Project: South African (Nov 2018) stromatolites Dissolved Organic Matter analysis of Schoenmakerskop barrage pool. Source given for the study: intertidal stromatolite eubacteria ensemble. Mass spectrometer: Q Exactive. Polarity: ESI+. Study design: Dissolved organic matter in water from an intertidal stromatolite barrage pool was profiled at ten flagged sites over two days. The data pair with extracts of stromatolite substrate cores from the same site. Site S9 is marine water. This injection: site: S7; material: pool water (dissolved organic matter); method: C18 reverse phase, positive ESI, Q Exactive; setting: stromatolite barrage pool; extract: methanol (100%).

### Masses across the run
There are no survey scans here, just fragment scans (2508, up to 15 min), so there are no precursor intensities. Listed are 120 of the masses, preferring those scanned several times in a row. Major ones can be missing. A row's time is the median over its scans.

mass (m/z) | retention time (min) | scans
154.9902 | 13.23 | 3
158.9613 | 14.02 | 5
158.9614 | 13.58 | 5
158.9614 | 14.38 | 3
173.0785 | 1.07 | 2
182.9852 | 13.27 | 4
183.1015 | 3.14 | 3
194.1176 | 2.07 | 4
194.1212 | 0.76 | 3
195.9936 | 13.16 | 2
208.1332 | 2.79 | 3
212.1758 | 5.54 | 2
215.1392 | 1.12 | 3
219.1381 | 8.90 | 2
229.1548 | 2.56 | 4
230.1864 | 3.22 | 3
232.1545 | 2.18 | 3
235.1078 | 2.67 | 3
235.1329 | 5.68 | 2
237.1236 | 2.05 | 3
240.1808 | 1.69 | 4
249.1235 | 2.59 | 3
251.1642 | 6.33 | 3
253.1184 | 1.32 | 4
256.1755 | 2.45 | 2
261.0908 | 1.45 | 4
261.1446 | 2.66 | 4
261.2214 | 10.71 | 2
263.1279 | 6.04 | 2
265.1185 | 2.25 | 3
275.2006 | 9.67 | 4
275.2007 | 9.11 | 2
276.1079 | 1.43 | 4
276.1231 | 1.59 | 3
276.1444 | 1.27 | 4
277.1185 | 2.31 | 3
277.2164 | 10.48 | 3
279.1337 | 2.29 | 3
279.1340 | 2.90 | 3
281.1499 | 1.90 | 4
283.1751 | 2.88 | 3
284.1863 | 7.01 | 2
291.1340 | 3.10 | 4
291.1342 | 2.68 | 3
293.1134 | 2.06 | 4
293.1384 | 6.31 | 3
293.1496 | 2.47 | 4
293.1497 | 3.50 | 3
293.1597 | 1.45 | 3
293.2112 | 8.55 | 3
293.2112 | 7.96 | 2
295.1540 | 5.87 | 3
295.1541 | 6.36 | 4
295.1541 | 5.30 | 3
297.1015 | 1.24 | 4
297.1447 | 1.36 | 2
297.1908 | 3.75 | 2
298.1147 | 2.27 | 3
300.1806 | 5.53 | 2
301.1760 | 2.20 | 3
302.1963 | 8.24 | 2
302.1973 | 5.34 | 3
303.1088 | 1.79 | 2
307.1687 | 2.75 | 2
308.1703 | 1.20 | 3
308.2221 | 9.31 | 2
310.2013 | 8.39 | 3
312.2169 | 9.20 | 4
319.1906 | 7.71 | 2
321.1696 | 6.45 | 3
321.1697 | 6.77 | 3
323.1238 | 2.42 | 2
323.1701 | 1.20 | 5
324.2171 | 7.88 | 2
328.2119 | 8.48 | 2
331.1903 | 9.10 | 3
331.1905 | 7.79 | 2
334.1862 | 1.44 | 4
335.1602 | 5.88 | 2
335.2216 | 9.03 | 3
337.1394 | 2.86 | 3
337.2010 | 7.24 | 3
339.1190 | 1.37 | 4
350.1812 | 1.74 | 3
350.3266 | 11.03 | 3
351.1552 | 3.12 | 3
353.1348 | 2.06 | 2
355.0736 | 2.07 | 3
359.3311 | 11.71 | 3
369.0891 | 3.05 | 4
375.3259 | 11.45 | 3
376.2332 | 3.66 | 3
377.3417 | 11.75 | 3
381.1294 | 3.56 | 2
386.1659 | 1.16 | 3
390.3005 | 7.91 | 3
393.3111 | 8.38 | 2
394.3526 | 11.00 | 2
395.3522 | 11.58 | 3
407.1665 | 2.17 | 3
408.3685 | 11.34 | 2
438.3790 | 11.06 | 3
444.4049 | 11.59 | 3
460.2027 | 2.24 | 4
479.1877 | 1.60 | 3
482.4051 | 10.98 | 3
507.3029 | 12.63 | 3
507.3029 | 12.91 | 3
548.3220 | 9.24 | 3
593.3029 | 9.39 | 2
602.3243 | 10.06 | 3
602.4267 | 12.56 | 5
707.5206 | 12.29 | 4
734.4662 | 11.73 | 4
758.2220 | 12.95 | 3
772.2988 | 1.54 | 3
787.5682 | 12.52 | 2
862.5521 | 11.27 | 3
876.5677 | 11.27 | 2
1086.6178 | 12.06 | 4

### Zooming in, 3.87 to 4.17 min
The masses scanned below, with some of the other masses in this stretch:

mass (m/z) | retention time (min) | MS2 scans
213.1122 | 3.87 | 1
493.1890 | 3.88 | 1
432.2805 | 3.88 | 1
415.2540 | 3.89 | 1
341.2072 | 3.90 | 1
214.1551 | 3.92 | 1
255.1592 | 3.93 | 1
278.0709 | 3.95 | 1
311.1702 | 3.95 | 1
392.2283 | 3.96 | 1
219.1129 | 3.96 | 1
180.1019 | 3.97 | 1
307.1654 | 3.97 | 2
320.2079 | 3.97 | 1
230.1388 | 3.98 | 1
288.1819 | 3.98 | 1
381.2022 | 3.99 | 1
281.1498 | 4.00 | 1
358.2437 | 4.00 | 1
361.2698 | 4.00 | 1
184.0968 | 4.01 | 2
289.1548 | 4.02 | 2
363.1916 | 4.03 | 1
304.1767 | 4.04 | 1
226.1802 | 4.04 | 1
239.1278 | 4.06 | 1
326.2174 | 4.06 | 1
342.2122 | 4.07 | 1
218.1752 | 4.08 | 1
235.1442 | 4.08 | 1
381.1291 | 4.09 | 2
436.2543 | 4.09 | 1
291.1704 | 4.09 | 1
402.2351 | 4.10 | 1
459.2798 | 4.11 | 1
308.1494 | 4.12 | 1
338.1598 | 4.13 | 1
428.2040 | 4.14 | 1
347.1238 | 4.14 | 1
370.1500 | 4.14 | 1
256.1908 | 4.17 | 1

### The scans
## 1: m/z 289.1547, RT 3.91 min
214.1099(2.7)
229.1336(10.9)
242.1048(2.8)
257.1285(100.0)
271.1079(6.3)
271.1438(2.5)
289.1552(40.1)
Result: The ion is C16H21N2O3+. (p = 1.00).
Annotated peaks: m/z 229.1336 C14H17N2O+ (loss of C2H4O2) | m/z 257.1285 C15H17N2O2+ (loss of CH4O) | m/z 289.1552 C16H21N2O3+ (precursor)

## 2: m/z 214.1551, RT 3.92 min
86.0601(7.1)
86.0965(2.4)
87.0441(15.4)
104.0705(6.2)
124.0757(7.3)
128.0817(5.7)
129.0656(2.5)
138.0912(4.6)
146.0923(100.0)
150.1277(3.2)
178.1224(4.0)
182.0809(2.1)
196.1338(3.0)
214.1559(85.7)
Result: C10H20N3O2+; most likely C10H19N3O2 as [M+H]+. No structure assigned. (p = 0.97).
Ranked candidates for C10H19N3O2 [M+H]+: CC(C)=CCNC(N)=NCCCC(=O)O (21%) | N-(3-carboxypropyl)-N-(3-methyl-2-butenyl) guanidine, CC(C)=CCN(CCCC(=O)O)C(=N)N (10%) | CC(C)=CCOC(=O)CCCN=C(N)N (in silico) (6%) | something else (63%)
Annotated peaks: m/z 86.0601 C4H8NO+ (loss of C6H12N2O) | m/z 87.0441 C4H7O2+ (loss of C6H13N3) | m/z 104.0705 C4H10NO2+ (loss of C6H10N2) | m/z 124.0757 C7H10NO+ (loss of C3H10N2O) | m/z 128.0817 C5H10N3O+ (loss of C5H10O) | m/z 138.0912 C8H12NO+ (loss of C2H8N2O) | m/z 146.0923 C5H12N3O2+ (loss of C5H8) | m/z 214.1559 C10H20N3O2+ (precursor)

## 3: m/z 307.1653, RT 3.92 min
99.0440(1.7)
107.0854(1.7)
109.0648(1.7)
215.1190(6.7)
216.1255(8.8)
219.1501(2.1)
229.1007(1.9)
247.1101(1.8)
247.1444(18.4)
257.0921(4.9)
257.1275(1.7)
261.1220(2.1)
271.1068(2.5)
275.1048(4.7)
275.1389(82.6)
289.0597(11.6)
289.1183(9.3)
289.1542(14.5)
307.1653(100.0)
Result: C16H23N2O4+; most likely C16H22N2O4 as [M+H]+. No structure assigned. (p = 0.79).
Ranked candidates for C16H22N2O4 [M+H]+: Diatretol, COC1(CC(C)C)NC(=O)C(O)(Cc2ccccc2)NC1=O (23%) | something else (77%)
Annotated peaks: m/z 216.1255 C13H16N2O+• | m/z 247.1444 C14H19N2O2+ (loss of C2H4O2) | m/z 275.1389 C15H19N2O3+ (loss of CH4O) | m/z 289.1542 C16H21N2O3+ (loss of H2O) | m/z 307.1653 C16H23N2O4+ (precursor)

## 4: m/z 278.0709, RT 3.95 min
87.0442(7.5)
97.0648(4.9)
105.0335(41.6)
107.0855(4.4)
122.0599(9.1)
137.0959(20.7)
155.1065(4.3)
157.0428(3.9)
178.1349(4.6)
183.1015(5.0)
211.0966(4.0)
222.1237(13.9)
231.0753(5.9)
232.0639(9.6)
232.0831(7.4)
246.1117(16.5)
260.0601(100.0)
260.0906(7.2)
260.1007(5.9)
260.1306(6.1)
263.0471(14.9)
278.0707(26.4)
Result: Mass differences fit H2O to 260.0601. Tentative formulas, best first: C12H18Cl2NO2+, score 0.69. If right, neutral C12H17Cl2NO2, [M+H]+. Under C12H18Cl2NO2+: assigned ions: 260.0601 C12H16Cl2NO+, 155.1065 C9H15O2+, 137.0959 C9H13O+, 122.0599 C7H8NO+, 107.0855 C8H11+, 105.0335 C7H5O+, 97.0648 C6H9O+, 87.0442 C4H7O2+.

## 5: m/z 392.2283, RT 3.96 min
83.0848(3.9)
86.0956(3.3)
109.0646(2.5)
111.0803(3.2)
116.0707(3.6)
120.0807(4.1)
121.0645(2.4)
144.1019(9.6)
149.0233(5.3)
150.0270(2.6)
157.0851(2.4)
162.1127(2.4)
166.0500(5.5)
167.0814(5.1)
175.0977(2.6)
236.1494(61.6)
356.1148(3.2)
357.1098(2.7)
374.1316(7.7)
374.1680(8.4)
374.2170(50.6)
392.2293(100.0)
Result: Tentative composition C18H34NO8+. This ion alone may not settle the call. (p = 0.55).
Annotated peaks: m/z 83.0848 C6H11+ | m/z 86.0956 C5H12N+ | m/z 109.0646 C7H9O+ | m/z 111.0803 C7H11O+ | m/z 116.0707 C5H10NO2+ | m/z 120.0807 C8H10N+ | m/z 144.1019 C7H14NO2+ | m/z 149.0233 C8H5O3+ | m/z 166.0500 C8H8NO3+ | m/z 236.1494 C10H22NO5+ (loss of C8H12O3) | m/z 374.2170 C18H32NO7+ (loss of H2O) | m/z 392.2293 C18H34NO8+ (precursor)

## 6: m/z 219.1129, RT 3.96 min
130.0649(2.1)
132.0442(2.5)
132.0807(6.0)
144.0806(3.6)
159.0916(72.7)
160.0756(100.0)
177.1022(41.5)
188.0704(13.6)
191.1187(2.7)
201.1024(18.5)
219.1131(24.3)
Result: C12H15N2O2+; most likely C12H14N2O2 as [M+H]+. No structure assigned. (p = 1.00). Likely class: Indoles and derivatives.
Ranked candidates for C12H14N2O2 [M+H]+: N-Acetylserotonin, CC(=O)NCCc1c[nH]c2ccc(O)cc12 (11%) | 3a-acetoxyl-1,2,3,3a,8,8a-hexahydropyrrolo-[2,3-b]indol, CC(=O)OC12CCNC1Nc1ccccc12 (3%) | something else (86%)
Annotated peaks: m/z 132.0807 C9H10N+ (loss of C3H5NO2) | m/z 159.0916 C10H11N2+ (loss of C2H4O2) | m/z 160.0756 C10H10NO+ (loss of C2H5NO) | m/z 177.1022 C10H13N2O+ (loss of C2H2O) | m/z 188.0704 C11H10NO2+ (loss of CH5N) | m/z 201.1024 C12H13N2O+ (loss of H2O) | m/z 219.1131 C12H15N2O2+ (precursor)

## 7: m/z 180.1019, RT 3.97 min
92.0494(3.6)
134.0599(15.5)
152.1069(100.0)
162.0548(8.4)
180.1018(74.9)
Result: Best structure, with high confidence: fusaric acid, CCCCc1ccc(C(=O)O)nc1 (C10H13NO2, [M+H]+). (p = 0.95). Likely class: Pyridines and derivatives.
Ranked candidates for C10H13NO2 [M+H]+: fusaric acid, CCCCc1ccc(C(=O)O)nc1 (95%) | something else (5%)
Annotated peaks: m/z 134.0599 C8H8NO+ (loss of C2H6O) | m/z 152.1069 C9H14NO+ (loss of CO) | m/z 180.1018 C10H14NO2+ (precursor)

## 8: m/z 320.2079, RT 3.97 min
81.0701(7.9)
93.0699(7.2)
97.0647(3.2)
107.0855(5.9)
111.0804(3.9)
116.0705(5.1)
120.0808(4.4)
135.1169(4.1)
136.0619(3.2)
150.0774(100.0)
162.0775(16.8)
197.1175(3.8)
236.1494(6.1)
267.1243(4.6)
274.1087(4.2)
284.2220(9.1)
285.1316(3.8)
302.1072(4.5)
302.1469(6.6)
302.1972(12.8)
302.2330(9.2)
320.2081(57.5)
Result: Mass differences fit H2O to 302.1972. Tentative formulas, best first: C16H26N5O2+, score 0.64. If right, neutral C16H25N5O2, [M+H]+. Under C16H26N5O2+: peaks explained: 302.1972 C16H24N5O+, 162.0775 C7H8N5+, 150.0774 C6H8N5+, 135.1169 C10H15+, 120.0808 C8H10N+, 116.0705 C5H10NO2+, 107.0855 C8H11+, 93.0699 C7H9+, 81.0701 C6H9+.

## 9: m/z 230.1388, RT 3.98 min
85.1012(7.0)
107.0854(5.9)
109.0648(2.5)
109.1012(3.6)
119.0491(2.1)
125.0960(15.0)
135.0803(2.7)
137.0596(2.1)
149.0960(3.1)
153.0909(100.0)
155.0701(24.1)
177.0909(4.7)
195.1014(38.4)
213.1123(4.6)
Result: C11H20NO4+; most likely C11H16O4 as [M+NH4]+. No structure assigned. (p = 0.95).
Annotated peaks: m/z 85.1012 C6H13+ (loss of C5H7NO4) | m/z 107.0854 C8H11+ (loss of C3H9NO4) | m/z 125.0960 C8H13O+ (loss of C3H7NO3) | m/z 153.0909 C9H13O2+ (loss of C2H7NO2) | m/z 155.0701 C8H11O3+ (loss of C3H9NO) | m/z 177.0909 C11H13O2+ (loss of 2 H2O + NH3) | m/z 195.1014 C11H15O3+ (loss of H2O + NH3) | m/z 213.1123 C11H17O4+ (loss of NH3)

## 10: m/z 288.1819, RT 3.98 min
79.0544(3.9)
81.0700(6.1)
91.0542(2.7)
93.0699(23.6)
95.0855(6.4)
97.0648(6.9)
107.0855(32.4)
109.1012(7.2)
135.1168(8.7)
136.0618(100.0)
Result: Tentative formulas, best first: C15H22N5O+, score 0.80. If right, neutral C15H21N5O, [M+H]+. Under C15H22N5O+: assigned product ions: 136.0618 C5H6N5+, 135.1168 C10H15+, 109.1012 C8H13+, 107.0855 C8H11+, 97.0648 C6H9O+, 95.0855 C7H11+, 93.0699 C7H9+, 81.0700 C6H9+.

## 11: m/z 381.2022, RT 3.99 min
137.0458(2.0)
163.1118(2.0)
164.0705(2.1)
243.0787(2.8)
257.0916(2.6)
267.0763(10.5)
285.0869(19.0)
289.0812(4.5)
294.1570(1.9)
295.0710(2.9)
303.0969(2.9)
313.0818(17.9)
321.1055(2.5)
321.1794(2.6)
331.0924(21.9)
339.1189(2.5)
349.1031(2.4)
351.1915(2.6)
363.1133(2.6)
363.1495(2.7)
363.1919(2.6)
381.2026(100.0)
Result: Mass differences fit H2O to 363.1919, CH2O to 351.1915. By mass alone: 163.1118 C11H15O+, 137.0458 C5H5N4O+.

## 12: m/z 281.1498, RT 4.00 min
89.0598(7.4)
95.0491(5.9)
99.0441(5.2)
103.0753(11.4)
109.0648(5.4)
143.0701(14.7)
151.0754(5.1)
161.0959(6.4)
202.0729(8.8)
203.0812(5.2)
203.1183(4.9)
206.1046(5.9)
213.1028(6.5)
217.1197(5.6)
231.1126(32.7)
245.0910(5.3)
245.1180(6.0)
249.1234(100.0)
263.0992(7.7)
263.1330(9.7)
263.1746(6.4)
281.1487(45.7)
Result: Tentative composition C14H21N2O4+. (p = 0.70).
Annotated peaks: m/z 95.0491 C6H7O+ (loss of C8H14N2O3) | m/z 99.0441 C5H7O2+ (loss of C9H14N2O2) | m/z 103.0753 C5H11O2+ (loss of C9H10N2O2) | m/z 109.0648 C7H9O+ (loss of C7H12N2O3) | m/z 143.0701 C7H11O3+ (loss of C7H10N2O) | m/z 151.0754 C9H11O2+ (loss of C5H10N2O2) | m/z 161.0959 C11H13O+ (loss of C3H8N2O3) | m/z 203.0812 C11H11N2O2+ | m/z 203.1183 C12H15N2O+ (loss of C2H6O3) | m/z 213.1028 C13H13N2O+ | m/z 231.1126 C13H15N2O2+ | m/z 249.1234 C13H17N2O3+ (loss of CH4O) | m/z 281.1487 C14H21N2O4+ (precursor)

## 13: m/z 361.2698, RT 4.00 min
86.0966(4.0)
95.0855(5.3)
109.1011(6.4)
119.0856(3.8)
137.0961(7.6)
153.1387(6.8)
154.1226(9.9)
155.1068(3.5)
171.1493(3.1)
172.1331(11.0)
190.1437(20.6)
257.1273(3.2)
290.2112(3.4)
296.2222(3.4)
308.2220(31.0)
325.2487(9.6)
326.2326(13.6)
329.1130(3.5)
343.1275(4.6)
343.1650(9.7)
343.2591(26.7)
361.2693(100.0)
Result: C18H37N2O5+; most likely C18H36N2O5 as [M+H]+. No structure assigned. (p = 0.77).
Annotated peaks: m/z 86.0966 C5H12N+ | m/z 95.0855 C7H11+ | m/z 109.1011 C8H13+ | m/z 119.0856 C9H11+ | m/z 137.0961 C9H13O+ | m/z 153.1387 C9H17N2+ | m/z 154.1226 C9H16NO+ | m/z 155.1068 C9H15O2+ | m/z 171.1493 C9H19N2O+ (loss of C9H18O4) | m/z 172.1331 C9H18NO2+ (loss of C9H19NO3) | m/z 190.1437 C9H20NO3+ (loss of C9H17NO2) | m/z 290.2112 C18H28NO2+ | m/z 296.2222 C17H30NO3+ | m/z 308.2220 C18H30NO3+ (loss of 2 H2O + NH3) | m/z 325.2487 C18H33N2O3+ (loss of 2 H2O) | m/z 326.2326 C18H32NO4+ (loss of H2O + NH3) | m/z 343.2591 C18H35N2O4+ (loss of H2O) | m/z 361.2693 C18H37N2O5+ (precursor)

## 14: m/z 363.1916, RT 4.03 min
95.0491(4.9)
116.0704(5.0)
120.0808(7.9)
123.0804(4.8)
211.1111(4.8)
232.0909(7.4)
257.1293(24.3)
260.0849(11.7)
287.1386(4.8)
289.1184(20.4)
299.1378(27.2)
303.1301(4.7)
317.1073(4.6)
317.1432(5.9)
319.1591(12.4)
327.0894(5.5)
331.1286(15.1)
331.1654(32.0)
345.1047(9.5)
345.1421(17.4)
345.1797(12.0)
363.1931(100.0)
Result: Mass differences fit H2O to 345.1797, CH4O to 331.1654. By mass alone: 120.0808 C8H10N+, 116.0704 C5H10NO2+, 95.0491 C6H7O+. Often a marker: 120.0808 (phenylalanine immonium); isomers are possible.

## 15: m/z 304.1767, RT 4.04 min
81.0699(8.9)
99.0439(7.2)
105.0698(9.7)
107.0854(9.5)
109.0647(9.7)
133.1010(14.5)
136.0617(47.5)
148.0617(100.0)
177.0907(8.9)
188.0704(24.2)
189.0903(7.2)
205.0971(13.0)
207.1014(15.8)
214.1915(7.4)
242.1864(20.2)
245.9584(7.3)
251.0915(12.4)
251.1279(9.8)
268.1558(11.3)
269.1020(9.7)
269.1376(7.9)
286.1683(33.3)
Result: Mass differences fit 2 H2O to 268.1558. By mass alone: 148.0617 C6H6N5+, 136.0617 C5H6N5+, 109.0647 C7H9O+, 107.0854 C8H11+, 105.0698 C8H9+, 99.0439 C5H7O2+, 81.0699 C6H9+. Often a marker: 136.0617 (protonated adenine); isomers are possible.

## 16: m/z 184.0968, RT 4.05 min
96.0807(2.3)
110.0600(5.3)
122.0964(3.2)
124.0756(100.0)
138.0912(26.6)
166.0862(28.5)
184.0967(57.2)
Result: C9H14NO3+; most likely C9H13NO3 as [M+H]+. No structure assigned. (p = 0.91).
Ranked candidates for C9H13NO3 [M+H]+: CC1(C)OC(=O)C2C(=O)NCCC21 (7%) | O=C(O)CC12CCCN1C(=O)CC2 (in silico) (4%) | something else (89%)
Annotated peaks: m/z 110.0600 C6H8NO+ (loss of C3H6O2) | m/z 124.0756 C7H10NO+ (loss of C2H4O2) | m/z 138.0912 C8H12NO+ (loss of CH2O2) | m/z 166.0862 C9H12NO2+ (loss of H2O) | m/z 184.0967 C9H14NO3+ (precursor)

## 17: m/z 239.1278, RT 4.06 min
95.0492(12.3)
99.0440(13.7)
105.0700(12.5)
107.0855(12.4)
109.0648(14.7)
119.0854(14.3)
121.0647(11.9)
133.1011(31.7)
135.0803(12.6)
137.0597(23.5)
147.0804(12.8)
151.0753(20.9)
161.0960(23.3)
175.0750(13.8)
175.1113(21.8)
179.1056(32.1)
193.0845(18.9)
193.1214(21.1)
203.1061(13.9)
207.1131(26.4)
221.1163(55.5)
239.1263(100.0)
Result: The ion is C13H19O4+. (p = 0.99).
Annotated peaks: m/z 95.0492 C6H7O+ (loss of C7H12O3) | m/z 99.0440 C5H7O2+ (loss of C8H12O2) | m/z 105.0700 C8H9+ (loss of C5H10O4) | m/z 107.0855 C8H11+ (loss of C5H8O4) | m/z 109.0648 C7H9O+ (loss of C6H10O3) | m/z 119.0854 C9H11+ (loss of C4H8O4) | m/z 121.0647 C8H9O+ (loss of C5H10O3) | m/z 137.0597 C8H9O2+ (loss of C5H10O2) | m/z 147.0804 C10H11O+ (loss of C3H8O3) | m/z 151.0753 C9H11O2+ (loss of C4H8O2) | m/z 161.0960 C11H13O+ (loss of C2H6O3) | m/z 175.0750 C11H11O2+ | m/z 175.1113 C12H15O+ (loss of CH2O2 + H2O) | m/z 179.1056 C11H15O2+ (loss of C2H4O2) | m/z 193.1214 C12H17O2+ (loss of CH2O2) | m/z 203.1061 C13H15O2+ (loss of 2 H2O) | m/z 221.1163 C13H17O3+ (loss of H2O) | m/z 239.1263 C13H19O4+ (precursor)

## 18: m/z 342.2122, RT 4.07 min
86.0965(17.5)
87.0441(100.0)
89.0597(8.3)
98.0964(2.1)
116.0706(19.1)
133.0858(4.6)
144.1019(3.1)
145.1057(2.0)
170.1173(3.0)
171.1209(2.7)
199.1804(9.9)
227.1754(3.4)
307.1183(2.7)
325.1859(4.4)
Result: C14H32NO8+; most likely C14H28O8 as [M+NH4]+. No structure assigned. (p = 0.99).
Ranked candidates for C14H28O8 [M+NH4]+: formylmethyl hexaethylene glycol, O=CCOCCOCCOCCOCCOCCOCCO (10%) | CC(=O)OCCOCCOCCOCCOCCOCCO (in silico) (3%) | something else (87%)
Annotated peaks: m/z 87.0441 C4H7O2+ | m/z 89.0597 C4H9O2+ | m/z 325.1859 C14H29O8+ (loss of NH3)

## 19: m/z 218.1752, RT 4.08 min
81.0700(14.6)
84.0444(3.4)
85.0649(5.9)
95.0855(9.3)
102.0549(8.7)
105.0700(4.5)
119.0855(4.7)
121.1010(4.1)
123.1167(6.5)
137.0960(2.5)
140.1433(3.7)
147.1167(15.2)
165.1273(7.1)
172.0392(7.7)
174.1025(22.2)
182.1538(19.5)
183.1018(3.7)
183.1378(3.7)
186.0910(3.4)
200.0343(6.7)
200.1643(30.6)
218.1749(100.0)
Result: C11H24NO3+; most likely C11H23NO3 as [M+H]+. No structure assigned. (p = 0.97).
Ranked candidates for C11H23NO3 [M+H]+: 11-amino-10-hydroxyundecanoic acid, NCC(O)CCCCCCCCC(=O)O (7%) | 11-amino-6-hydroxyundecanoic acid, NCCCCCC(O)CCCCC(=O)O (4%) | something else (89%)
Annotated peaks: m/z 81.0700 C6H9+ | m/z 84.0444 C4H6NO+ | m/z 85.0649 C5H9O+ (loss of C6H15NO2) | m/z 95.0855 C7H11+ | m/z 102.0549 C4H8NO2+ (loss of C7H16O) | m/z 105.0700 C8H9+ | m/z 119.0855 C9H11+ | m/z 123.1167 C9H15+ | m/z 137.0960 C9H13O+ | m/z 140.1433 C9H18N+ (loss of C2H6O3) | m/z 147.1167 C11H15+ | m/z 165.1273 C11H17O+ (loss of 2 H2O + NH3) | m/z 182.1538 C11H20NO+ (loss of 2 H2O) | m/z 183.1378 C11H19O2+ (loss of H2O + NH3) | m/z 200.1643 C11H22NO2+ (loss of H2O) | m/z 218.1749 C11H24NO3+ (precursor)

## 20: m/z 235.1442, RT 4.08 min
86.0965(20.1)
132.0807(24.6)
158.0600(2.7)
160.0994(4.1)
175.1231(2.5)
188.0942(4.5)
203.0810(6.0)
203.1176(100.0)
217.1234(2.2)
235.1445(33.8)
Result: The ion is C13H19N2O2+. (p = 0.95).
Annotated peaks: m/z 86.0965 C5H12N+ (loss of C8H7NO2) | m/z 132.0807 C9H10N+ (loss of C4H9NO2) | m/z 203.1176 C12H15N2O+ (loss of CH4O) | m/z 235.1445 C13H19N2O2+ (precursor)

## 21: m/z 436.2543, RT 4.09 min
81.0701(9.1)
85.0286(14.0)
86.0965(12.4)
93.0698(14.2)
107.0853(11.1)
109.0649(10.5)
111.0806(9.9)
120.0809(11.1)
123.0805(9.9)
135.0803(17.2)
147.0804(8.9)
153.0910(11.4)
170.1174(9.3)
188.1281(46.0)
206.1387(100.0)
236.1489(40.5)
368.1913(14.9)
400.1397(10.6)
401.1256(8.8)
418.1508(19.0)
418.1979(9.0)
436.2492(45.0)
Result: Tentative composition C20H38NO9+. (p = 0.57).
Annotated peaks: m/z 81.0701 C6H9+ | m/z 85.0286 C4H5O2+ | m/z 86.0965 C5H12N+ | m/z 93.0698 C7H9+ | m/z 107.0853 C8H11+ | m/z 109.0649 C7H9O+ | m/z 111.0806 C7H11O+ | m/z 120.0809 C8H10N+ | m/z 147.0804 C10H11O+ | m/z 153.0910 C9H13O2+ | m/z 170.1174 C9H16NO2+ | m/z 188.1281 C9H18NO3+ | m/z 206.1387 C9H20NO4+ | m/z 236.1489 C10H22NO5+ | m/z 368.1913 C15H30NO9+ (loss of C5H8) | m/z 436.2492 C20H38NO9+ (precursor)

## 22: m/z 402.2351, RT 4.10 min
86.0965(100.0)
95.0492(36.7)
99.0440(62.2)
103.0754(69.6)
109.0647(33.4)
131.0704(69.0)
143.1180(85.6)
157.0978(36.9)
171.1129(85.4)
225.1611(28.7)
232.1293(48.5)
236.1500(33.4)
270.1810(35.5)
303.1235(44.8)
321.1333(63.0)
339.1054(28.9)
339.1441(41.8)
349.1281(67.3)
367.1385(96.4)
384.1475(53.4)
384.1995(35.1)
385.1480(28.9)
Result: Tentative composition C17H32N5O6+. (p = 0.53).
Annotated peaks: m/z 86.0965 C5H12N+ | m/z 95.0492 C6H7O+ | m/z 99.0440 C5H7O2+ | m/z 103.0754 C5H11O2+ | m/z 109.0647 C7H9O+ | m/z 131.0704 C6H11O3+ | m/z 143.1180 C7H15N2O+ | m/z 157.0978 C7H13N2O2+ | m/z 171.1129 C8H15N2O2+ | m/z 232.1293 C9H18N3O4+ (loss of C8H14N2O2) | m/z 270.1810 C13H24N3O3+ (loss of C4H8N2O3) | m/z 384.1995 C17H28N4O6+•

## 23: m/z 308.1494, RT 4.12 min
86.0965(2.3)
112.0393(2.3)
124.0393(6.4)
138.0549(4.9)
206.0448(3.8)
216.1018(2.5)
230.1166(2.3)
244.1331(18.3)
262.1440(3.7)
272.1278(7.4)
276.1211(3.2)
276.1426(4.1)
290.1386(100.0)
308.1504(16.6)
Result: C16H22NO5+; most likely C16H21NO5 as [M+H]+. No structure assigned. (p = 0.92).
Annotated peaks: m/z 124.0393 C6H6NO2+ (loss of C10H16O3) | m/z 138.0549 C7H8NO2+ (loss of C9H14O3) | m/z 244.1331 C15H18NO2+ (loss of CH2O2 + H2O) | m/z 272.1278 C16H18NO3+ (loss of 2 H2O) | m/z 290.1386 C16H20NO4+ (loss of H2O) | m/z 308.1504 C16H22NO5+ (precursor)

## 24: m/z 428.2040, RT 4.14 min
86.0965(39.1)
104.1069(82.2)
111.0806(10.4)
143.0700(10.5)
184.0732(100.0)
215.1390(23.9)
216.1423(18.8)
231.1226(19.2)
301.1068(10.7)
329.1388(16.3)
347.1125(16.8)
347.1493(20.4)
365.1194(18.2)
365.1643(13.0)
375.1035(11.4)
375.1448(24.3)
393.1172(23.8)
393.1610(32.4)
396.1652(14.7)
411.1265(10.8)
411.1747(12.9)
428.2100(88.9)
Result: By mass alone: 143.0700 C7H11O3+, 111.0806 C7H11O+, 104.1069 C5H14NO+, 86.0965 C5H12N+. Often a marker: 104.1069 (choline); isomers are possible.

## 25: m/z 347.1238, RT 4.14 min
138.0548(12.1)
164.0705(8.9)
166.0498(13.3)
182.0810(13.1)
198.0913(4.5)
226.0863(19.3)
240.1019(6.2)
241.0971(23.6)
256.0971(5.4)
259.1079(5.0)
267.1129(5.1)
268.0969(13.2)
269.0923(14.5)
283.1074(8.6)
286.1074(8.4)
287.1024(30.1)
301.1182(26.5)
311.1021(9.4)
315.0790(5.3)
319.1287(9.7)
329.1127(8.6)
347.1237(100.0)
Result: C17H19N2O6+; most likely C17H18N2O6 as [M+H]+. No structure assigned. (p = 0.81).
Annotated peaks: m/z 138.0548 C7H8NO2+ | m/z 164.0705 C9H10NO2+ (loss of C8H9NO4) | m/z 166.0498 C8H8NO3+ (loss of C9H11NO3) | m/z 182.0810 C9H12NO3+ (loss of C8H7NO3) | m/z 198.0913 C13H12NO+ (loss of C4H7NO5) | m/z 226.0863 C14H12NO2+ (loss of C3H7NO4) | m/z 240.1019 C15H14NO2+ (loss of C2H5NO4) | m/z 241.0971 C14H13N2O2+ (loss of C3H6O4) | m/z 256.0971 C15H14NO3+ (loss of C2H5NO3) | m/z 259.1079 C14H15N2O3+ (loss of C3H4O3) | m/z 267.1129 C16H15N2O2+ (loss of CH4O4) | m/z 268.0969 C16H14NO3+ (loss of CH5NO3) | m/z 269.0923 C15H13N2O3+ (loss of C2H6O3) | m/z 283.1074 C16H15N2O3+ (loss of CH2O2 + H2O) | m/z 286.1074 C16H16NO4+ (loss of CH3NO2) | m/z 287.1024 C15H15N2O4+ (loss of C2H4O2) | m/z 301.1182 C16H17N2O4+ (loss of CH2O2) | m/z 311.1021 C17H15N2O4+ (loss of 2 H2O) | m/z 319.1287 C16H19N2O5+ (loss of CO) | m/z 329.1127 C17H17N2O5+ (loss of H2O) | m/z 347.1237 C17H19N2O6+ (precursor)

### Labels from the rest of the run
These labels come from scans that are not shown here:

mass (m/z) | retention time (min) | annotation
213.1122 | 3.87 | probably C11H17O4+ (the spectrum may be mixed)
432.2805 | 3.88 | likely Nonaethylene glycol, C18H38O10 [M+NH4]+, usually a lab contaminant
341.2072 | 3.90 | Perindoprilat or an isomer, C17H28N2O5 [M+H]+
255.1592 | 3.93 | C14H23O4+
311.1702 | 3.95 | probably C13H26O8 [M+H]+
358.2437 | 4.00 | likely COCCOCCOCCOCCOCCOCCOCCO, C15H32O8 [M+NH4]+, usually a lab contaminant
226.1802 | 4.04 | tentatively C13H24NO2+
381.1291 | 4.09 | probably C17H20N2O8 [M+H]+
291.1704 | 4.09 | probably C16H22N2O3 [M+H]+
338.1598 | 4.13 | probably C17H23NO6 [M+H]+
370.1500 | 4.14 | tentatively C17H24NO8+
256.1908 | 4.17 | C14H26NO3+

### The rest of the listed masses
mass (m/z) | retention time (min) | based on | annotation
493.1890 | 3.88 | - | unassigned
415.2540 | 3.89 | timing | probably [M+H]+ of the molecule that gives 432.2805 (likely Nonaethylene glycol), usually a lab contaminant
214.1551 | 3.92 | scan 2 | probably C10H19N3O2 [M+H]+
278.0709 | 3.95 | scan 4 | unassigned
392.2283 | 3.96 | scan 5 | tentatively C18H34NO8+
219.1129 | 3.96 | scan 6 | probably C12H14N2O2 [M+H]+
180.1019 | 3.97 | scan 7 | fusaric acid, C10H13NO2 [M+H]+
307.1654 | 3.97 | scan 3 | probably C16H22N2O4 [M+H]+
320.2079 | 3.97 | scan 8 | unassigned
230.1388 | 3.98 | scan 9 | probably C11H16O4 [M+NH4]+
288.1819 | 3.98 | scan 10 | unassigned
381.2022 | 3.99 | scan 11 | unassigned
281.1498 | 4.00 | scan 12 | tentatively C14H21N2O4+
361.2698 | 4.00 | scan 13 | probably C18H36N2O5 [M+H]+
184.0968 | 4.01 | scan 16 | probably C9H13NO3 [M+H]+
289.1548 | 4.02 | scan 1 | C16H21N2O3+
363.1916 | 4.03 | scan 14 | unassigned
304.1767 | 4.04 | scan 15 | unassigned
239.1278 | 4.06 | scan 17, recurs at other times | C13H19O4+ (perhaps background, or a peak's tail)
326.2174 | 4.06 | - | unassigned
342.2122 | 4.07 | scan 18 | probably C14H28O8 [M+NH4]+
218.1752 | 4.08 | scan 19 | probably C11H23NO3 [M+H]+
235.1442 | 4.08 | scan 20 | C13H19N2O2+
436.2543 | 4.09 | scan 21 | tentatively C20H38NO9+
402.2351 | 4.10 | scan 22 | tentatively C17H32N5O6+
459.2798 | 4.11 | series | likely a PEG-type polymer or detergent, one of a series 44.026 Da apart in neutral mass
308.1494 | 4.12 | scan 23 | probably C16H21NO5 [M+H]+
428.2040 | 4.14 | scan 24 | unassigned
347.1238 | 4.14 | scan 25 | probably C17H18N2O6 [M+H]+

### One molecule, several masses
- At 3.88 min, 2 masses probably come from one molecule, likely Nonaethylene glycol (C18H38O10), usually a lab contaminant: 432.2805 [M+NH4]+ and 415.2540 [M+H]+.